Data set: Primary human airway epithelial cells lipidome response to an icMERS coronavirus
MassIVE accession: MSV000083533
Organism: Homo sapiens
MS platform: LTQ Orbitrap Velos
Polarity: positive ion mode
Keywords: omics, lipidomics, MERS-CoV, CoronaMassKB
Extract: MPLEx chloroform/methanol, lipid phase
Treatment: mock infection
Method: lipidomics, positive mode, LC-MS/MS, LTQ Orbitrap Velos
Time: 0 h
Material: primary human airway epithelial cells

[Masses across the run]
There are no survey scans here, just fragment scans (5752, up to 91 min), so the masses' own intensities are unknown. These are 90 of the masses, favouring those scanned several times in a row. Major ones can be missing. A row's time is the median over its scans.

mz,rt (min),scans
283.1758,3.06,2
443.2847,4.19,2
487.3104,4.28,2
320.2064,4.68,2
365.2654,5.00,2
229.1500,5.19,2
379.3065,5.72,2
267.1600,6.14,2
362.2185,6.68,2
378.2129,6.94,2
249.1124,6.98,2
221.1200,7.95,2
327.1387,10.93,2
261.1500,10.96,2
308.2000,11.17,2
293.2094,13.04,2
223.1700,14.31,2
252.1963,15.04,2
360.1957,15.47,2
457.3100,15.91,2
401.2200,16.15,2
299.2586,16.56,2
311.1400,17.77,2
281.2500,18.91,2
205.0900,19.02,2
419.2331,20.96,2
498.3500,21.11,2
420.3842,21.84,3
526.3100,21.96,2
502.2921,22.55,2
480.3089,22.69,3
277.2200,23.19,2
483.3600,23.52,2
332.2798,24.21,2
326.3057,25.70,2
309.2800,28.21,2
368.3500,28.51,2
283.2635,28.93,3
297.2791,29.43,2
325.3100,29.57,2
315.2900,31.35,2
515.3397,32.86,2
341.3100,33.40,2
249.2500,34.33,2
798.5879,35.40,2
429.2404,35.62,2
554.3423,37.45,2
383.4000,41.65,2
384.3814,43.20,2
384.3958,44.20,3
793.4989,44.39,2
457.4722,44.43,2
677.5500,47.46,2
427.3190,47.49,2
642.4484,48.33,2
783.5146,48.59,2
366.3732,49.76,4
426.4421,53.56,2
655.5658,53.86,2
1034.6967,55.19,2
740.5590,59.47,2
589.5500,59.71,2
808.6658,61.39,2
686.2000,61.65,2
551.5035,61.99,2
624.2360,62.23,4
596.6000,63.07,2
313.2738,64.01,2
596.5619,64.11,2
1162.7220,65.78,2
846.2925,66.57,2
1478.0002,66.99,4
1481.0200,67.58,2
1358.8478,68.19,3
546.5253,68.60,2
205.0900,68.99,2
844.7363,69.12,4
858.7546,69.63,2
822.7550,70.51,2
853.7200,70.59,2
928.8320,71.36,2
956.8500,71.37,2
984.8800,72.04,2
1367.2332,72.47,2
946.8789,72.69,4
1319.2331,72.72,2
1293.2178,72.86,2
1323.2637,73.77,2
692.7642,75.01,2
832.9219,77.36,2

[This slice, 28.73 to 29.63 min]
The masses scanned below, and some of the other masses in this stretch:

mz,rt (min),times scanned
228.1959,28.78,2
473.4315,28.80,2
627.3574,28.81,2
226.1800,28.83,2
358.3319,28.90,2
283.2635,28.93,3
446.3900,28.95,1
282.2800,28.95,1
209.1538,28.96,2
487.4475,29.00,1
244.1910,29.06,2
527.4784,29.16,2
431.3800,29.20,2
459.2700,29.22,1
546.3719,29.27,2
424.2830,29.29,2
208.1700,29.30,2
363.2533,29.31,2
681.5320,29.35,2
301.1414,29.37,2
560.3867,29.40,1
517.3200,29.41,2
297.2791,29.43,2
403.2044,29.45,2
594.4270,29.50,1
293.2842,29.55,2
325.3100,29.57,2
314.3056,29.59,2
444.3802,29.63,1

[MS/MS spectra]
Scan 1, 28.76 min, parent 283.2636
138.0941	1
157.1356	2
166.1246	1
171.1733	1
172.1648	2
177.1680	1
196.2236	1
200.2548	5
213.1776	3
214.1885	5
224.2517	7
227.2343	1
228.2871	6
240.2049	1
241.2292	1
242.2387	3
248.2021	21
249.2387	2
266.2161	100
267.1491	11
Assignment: Ion formula C18H35O2+; adduct and structure open. This scan alone may not settle the call. Some main peaks are unassigned, so the spectrum may be mixed.

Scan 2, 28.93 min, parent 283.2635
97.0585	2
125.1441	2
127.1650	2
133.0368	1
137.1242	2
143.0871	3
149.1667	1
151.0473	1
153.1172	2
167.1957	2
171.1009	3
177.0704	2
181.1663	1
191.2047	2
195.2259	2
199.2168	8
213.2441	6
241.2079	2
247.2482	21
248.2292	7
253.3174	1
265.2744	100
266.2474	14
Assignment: Ion formula C18H35O2+; adduct and structure open. This scan alone may not settle the call. Some main peaks are unassigned, so the spectrum may be mixed.

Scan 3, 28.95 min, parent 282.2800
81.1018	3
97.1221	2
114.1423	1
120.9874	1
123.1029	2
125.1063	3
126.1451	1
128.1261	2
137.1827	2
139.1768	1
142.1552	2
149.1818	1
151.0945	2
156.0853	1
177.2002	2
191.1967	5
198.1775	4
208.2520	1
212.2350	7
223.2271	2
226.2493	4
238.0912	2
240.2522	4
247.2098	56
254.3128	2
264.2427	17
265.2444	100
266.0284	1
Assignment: Tentative composition C18H36NO+. This scan alone may not settle the call. Some main peaks are unassigned, so the spectrum may be mixed.

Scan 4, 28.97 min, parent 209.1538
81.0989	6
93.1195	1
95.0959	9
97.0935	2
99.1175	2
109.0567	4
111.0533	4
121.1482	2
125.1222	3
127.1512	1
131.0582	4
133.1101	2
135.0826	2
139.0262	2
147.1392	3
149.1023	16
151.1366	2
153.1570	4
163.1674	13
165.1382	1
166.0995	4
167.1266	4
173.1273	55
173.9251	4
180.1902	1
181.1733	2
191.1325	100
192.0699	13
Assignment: Ion formula C13H21O2+; adduct and structure open. This scan alone may not settle the call. Some main peaks are unassigned, so the spectrum may be mixed.

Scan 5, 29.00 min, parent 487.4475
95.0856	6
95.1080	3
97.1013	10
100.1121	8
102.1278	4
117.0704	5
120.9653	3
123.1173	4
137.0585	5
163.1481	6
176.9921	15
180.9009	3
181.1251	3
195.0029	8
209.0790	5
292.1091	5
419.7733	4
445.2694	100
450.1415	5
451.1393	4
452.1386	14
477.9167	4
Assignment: Low-mass fragments fit 163.1481 C12H19+, 117.0704 C9H9+, 100.1121 C6H14N+, 97.1013 C7H13+, 95.0856 C7H11+.

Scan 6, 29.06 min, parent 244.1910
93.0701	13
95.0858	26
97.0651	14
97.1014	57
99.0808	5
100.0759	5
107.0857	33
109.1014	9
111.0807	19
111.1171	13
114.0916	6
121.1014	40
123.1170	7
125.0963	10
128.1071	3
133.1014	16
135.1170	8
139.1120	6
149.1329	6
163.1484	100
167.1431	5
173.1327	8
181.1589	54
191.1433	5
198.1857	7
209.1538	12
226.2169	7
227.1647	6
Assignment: Ion formula C13H26NO3+; adduct and structure open. Confidence 1.00.
Annotated peaks:
  227.1647 = C13H23O3+ (loss of NH3)
  209.1538 = C13H21O2+ (loss of H2O + NH3)
  198.1857 = C12H24NO+ (loss of CH2O2)
  191.1433 = C13H19O+ (loss of 2 H2O + NH3)
  181.1589 = C12H21O+ (loss of CH5NO2)
  173.1327 = C13H17+
  167.1431 = C11H19O+ (loss of C2H7NO2)
  163.1484 = C12H19+
  149.1329 = C11H17+
  139.1120 = C9H15O+ (loss of C4H11NO2)
  135.1170 = C10H15+
  133.1014 = C10H13+
  125.0963 = C8H13O+ (loss of C5H13NO2)
  123.1170 = C9H15+ (loss of C4H11NO3)
  121.1014 = C9H13+
  114.0916 = C6H12NO+ (loss of C7H14O2)
  111.1171 = C8H15+ (loss of C5H11NO3)
  111.0807 = C7H11O+ (loss of C6H15NO2)
  109.1014 = C8H13+ (loss of C5H13NO3)
  107.0857 = C8H11+
  100.0759 = C5H10NO+ (loss of C8H16O2)
  99.0808 = C6H11O+ (loss of C7H15NO2)
  97.1014 = C7H13+ (loss of C6H13NO3)
  97.0651 = C6H9O+ (loss of C7H17NO2)
  95.0858 = C7H11+ (loss of C6H15NO3)
  93.0701 = C7H9+

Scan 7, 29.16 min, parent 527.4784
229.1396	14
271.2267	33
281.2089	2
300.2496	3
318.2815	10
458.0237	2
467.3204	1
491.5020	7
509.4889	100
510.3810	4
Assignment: Ion formula C31H63N2O4+; adduct and structure open. This scan alone may not settle the call. Some main peaks are unassigned, so the spectrum may be mixed.

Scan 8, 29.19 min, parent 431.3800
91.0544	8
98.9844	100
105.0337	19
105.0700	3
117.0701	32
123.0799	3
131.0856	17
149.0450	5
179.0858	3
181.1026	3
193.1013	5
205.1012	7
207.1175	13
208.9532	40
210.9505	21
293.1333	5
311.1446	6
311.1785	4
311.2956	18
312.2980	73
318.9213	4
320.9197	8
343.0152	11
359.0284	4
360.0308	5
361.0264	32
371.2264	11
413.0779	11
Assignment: Low-mass fragments fit 131.0856 C10H11+, 117.0701 C9H9+, 91.0544 C7H7+.

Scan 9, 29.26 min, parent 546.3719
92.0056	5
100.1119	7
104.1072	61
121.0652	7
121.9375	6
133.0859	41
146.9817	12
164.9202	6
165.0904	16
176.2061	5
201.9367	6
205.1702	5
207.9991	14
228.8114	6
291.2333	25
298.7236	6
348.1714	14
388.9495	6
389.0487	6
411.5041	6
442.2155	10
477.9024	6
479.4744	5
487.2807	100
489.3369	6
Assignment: Low-mass fragments fit 121.0652 C8H9O+, 104.1072 C5H14NO+, 100.1119 C6H14N+.

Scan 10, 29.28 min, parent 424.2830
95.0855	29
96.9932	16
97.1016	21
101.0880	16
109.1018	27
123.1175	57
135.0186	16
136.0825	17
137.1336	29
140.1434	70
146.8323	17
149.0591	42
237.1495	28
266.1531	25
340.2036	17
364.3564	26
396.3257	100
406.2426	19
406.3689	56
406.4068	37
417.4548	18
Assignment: Low-mass fragments fit 140.1434 C9H18N+, 137.1336 C10H17+, 123.1175 C9H15+, 109.1018 C8H13+, 97.1016 C7H13+, 95.0855 C7H11+.

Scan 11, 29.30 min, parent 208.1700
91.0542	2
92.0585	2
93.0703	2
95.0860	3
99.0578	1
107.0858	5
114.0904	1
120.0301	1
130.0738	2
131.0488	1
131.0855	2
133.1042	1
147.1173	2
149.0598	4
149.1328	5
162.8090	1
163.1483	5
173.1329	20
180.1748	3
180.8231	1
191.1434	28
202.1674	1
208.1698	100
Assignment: Ion formula C13H22NO+; adduct and structure open. Confidence 0.99.
Annotated peaks:
  208.1698 = C13H22NO+ (precursor)
  191.1434 = C13H19O+ (loss of NH3)
  180.1748 = C12H22N+ (loss of CO)
  173.1329 = C13H17+ (loss of H2O + NH3)
  163.1483 = C12H19+ (loss of CH3NO)
  149.1328 = C11H17+ (loss of C2H5NO)
  147.1173 = C11H15+ (loss of C2H7NO)
  131.0855 = C10H11+
  107.0858 = C8H11+ (loss of C5H11NO)
  95.0860 = C7H11+ (loss of C6H11NO)
  93.0703 = C7H9+ (loss of C6H13NO)
  91.0542 = C7H7+ (loss of C6H15NO)

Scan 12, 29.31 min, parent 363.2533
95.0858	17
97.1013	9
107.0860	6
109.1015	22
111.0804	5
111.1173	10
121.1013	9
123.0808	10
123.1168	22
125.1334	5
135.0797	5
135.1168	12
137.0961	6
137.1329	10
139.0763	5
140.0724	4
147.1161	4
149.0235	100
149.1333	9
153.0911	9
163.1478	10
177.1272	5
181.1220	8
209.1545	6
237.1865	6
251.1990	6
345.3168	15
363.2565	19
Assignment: Likely formula C22H34O4 ([M+H]+, ion C22H35O4+). Confidence 0.87.
Annotated peaks:
  363.2565 = C22H35O4+ (precursor)
  237.1865 = C15H25O2+ (loss of C7H10O2)
  209.1545 = C13H21O2+ (loss of C9H14O2)
  181.1220 = C11H17O2+ (loss of C11H18O2)
  177.1272 = C12H17O+ (loss of C10H18O3)
  163.1478 = C12H19+
  153.0911 = C9H13O2+
  149.1333 = C11H17+
  149.0235 = C8H5O3+
  139.0763 = C8H11O2+
  137.1329 = C10H17+
  137.0961 = C9H13O+
  135.1168 = C10H15+
  135.0797 = C9H11O+
  125.1334 = C9H17+
  123.1168 = C9H15+
  123.0808 = C8H11O+
  121.1013 = C9H13+
  111.1173 = C8H15+
  111.0804 = C7H11O+
  109.1015 = C8H13+
  107.0860 = C8H11+
  97.1013 = C7H13+
  95.0858 = C7H11+

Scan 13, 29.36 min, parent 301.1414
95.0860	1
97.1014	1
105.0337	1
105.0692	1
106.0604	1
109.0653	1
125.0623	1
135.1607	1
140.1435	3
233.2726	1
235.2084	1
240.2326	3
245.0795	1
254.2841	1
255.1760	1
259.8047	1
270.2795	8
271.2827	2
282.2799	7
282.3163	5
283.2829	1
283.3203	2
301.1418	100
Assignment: Ion formula C16H22NaO4+; adduct and structure open. This ion alone may not settle the call.

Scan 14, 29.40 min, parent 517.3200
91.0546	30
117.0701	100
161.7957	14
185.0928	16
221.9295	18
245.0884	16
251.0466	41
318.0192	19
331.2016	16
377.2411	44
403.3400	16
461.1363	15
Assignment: Low-mass fragments fit 117.0701 C9H9+, 91.0546 C7H7+.

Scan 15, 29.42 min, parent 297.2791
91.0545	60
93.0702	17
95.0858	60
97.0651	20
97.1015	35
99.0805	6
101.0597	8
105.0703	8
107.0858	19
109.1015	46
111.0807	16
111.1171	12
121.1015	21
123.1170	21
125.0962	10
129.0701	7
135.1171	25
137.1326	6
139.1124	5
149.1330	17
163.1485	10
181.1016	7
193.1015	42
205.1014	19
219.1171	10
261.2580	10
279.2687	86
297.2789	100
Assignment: Likely formula C19H36O2 ([M+H]+, ion C19H37O2+). Confidence 0.83.
Annotated peaks:
  297.2789 = C19H37O2+ (precursor)
  279.2687 = C19H35O+ (loss of H2O)
  261.2580 = C19H33+ (loss of 2 H2O)
  163.1485 = C12H19+
  149.1330 = C11H17+
  139.1124 = C9H15O+ (loss of C10H22O)
  137.1326 = C10H17+ (loss of C9H20O2)
  135.1171 = C10H15+
  125.0962 = C8H13O+ (loss of C11H24O)
  123.1170 = C9H15+ (loss of C10H22O2)
  121.1015 = C9H13+
  111.1171 = C8H15+ (loss of C11H22O2)
  111.0807 = C7H11O+ (loss of C12H26O)
  109.1015 = C8H13+ (loss of C11H24O2)
  107.0858 = C8H11+
  105.0703 = C8H9+
  101.0597 = C5H9O2+ (loss of C14H28)
  99.0805 = C6H11O+ (loss of C13H26O)
  97.1015 = C7H13+
  97.0651 = C6H9O+
  95.0858 = C7H11+
  93.0702 = C7H9+
  91.0545 = C7H7+

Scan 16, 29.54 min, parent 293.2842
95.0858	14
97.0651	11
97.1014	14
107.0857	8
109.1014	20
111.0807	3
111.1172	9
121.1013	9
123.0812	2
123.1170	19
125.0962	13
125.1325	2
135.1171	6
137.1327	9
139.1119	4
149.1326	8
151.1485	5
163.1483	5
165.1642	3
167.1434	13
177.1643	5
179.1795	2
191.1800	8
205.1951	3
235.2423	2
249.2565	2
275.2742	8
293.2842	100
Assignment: Level 3: related to the [M+H-H2O]+ ion of Lactobacillic acid, CCCCCCC1CC1CCCCCCCCCC(=O)O, with +CH2 (+14.0157 Da). That gives C20H37O+. Most simply one more CH2 (methylated form or homolog), position undetermined. The formula is firmer than the structure.
Annotated peaks:
  293.2842 = C20H37O+ (precursor)
  275.2742 = C20H35+ (loss of H2O)
  205.1951 = C15H25+ (loss of C5H12O)
  191.1800 = C14H23+ (loss of C6H14O)
  179.1795 = C13H23+ (loss of C7H14O)
  177.1643 = C13H21+ (loss of C7H16O)
  167.1434 = C11H19O+ (loss of C9H18)
  165.1642 = C12H21+ (loss of C8H16O)
  163.1483 = C12H19+ (loss of C8H18O)
  151.1485 = C11H19+ (loss of C9H18O)
  149.1326 = C11H17+ (loss of C9H20O)
  139.1119 = C9H15O+ (loss of C11H22)
  137.1327 = C10H17+ (loss of C10H20O)
  135.1171 = C10H15+ (loss of C10H22O)
  125.1325 = C9H17+ (loss of C11H20O)
  125.0962 = C8H13O+ (loss of C12H24)
  123.1170 = C9H15+ (loss of C11H22O)
  121.1013 = C9H13+ (loss of C11H24O)
  111.1172 = C8H15+ (loss of C12H22O)
  111.0807 = C7H11O+ (loss of C13H26)
  109.1014 = C8H13+ (loss of C12H24O)
  107.0857 = C8H11+ (loss of C12H26O)
  97.1014 = C7H13+ (loss of C13H24O)
  97.0651 = C6H9O+ (loss of C14H28)
  95.0858 = C7H11+ (loss of C13H26O)

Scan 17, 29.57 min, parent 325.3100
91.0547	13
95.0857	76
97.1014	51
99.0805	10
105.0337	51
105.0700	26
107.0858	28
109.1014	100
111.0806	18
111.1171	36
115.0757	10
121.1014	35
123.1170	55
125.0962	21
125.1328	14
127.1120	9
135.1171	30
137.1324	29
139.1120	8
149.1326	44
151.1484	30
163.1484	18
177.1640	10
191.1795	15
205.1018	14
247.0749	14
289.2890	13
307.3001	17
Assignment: Likely formula C21H40O2 ([M+H]+, ion C21H41O2+). Confidence 0.89.
Annotated peaks:
  307.3001 = C21H39O+ (loss of H2O)
  289.2890 = C21H37+ (loss of 2 H2O)
  177.1640 = C13H21+
  163.1484 = C12H19+
  151.1484 = C11H19+ (loss of C10H22O2)
  149.1326 = C11H17+
  139.1120 = C9H15O+ (loss of C12H26O)
  137.1324 = C10H17+ (loss of C11H24O2)
  135.1171 = C10H15+
  127.1120 = C8H15O+ (loss of C13H26O)
  125.1328 = C9H17+
  125.0962 = C8H13O+
  123.1170 = C9H15+
  121.1014 = C9H13+
  115.0757 = C6H11O2+
  111.1171 = C8H15+
  111.0806 = C7H11O+
  109.1014 = C8H13+
  107.0858 = C8H11+
  105.0700 = C8H9+
  99.0805 = C6H11O+
  97.1014 = C7H13+
  95.0857 = C7H11+
  91.0547 = C7H7+

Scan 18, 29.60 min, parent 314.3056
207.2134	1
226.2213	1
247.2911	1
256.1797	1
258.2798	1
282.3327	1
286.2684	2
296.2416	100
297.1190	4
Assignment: Tentative composition C19H40NO2+. Some main peaks are unassigned, so the spectrum may be mixed.

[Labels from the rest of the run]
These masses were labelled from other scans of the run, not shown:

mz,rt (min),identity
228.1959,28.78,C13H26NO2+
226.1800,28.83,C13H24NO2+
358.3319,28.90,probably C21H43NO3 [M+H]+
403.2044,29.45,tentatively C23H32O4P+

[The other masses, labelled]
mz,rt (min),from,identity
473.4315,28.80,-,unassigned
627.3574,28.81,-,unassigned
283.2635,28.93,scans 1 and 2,probably C18H35O2+ (the spectrum may be mixed)
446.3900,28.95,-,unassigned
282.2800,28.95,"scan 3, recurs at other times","tentatively C18H36NO+ (the spectrum may be mixed) (perhaps background, or a peak's tail)"
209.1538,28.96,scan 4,probably C13H21O2+ (the spectrum may be mixed)
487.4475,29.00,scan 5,unassigned
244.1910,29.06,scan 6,C13H26NO3+
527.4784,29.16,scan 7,probably C31H63N2O4+ (the spectrum may be mixed)
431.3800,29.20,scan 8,unassigned
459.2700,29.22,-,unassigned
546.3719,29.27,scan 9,unassigned
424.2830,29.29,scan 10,unassigned
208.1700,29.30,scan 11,C13H22NO+
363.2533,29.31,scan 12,probably C22H34O4 [M+H]+
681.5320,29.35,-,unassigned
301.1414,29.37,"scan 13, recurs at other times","probably C16H22NaO4+ (perhaps background, or a peak's tail)"
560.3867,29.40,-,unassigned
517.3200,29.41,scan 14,unassigned
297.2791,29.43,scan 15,probably C19H36O2 [M+H]+
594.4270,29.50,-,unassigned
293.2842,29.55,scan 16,C20H37O+
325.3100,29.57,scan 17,probably C21H40O2 [M+H]+
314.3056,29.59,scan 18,tentatively C19H40NO2+ (the spectrum may be mixed)
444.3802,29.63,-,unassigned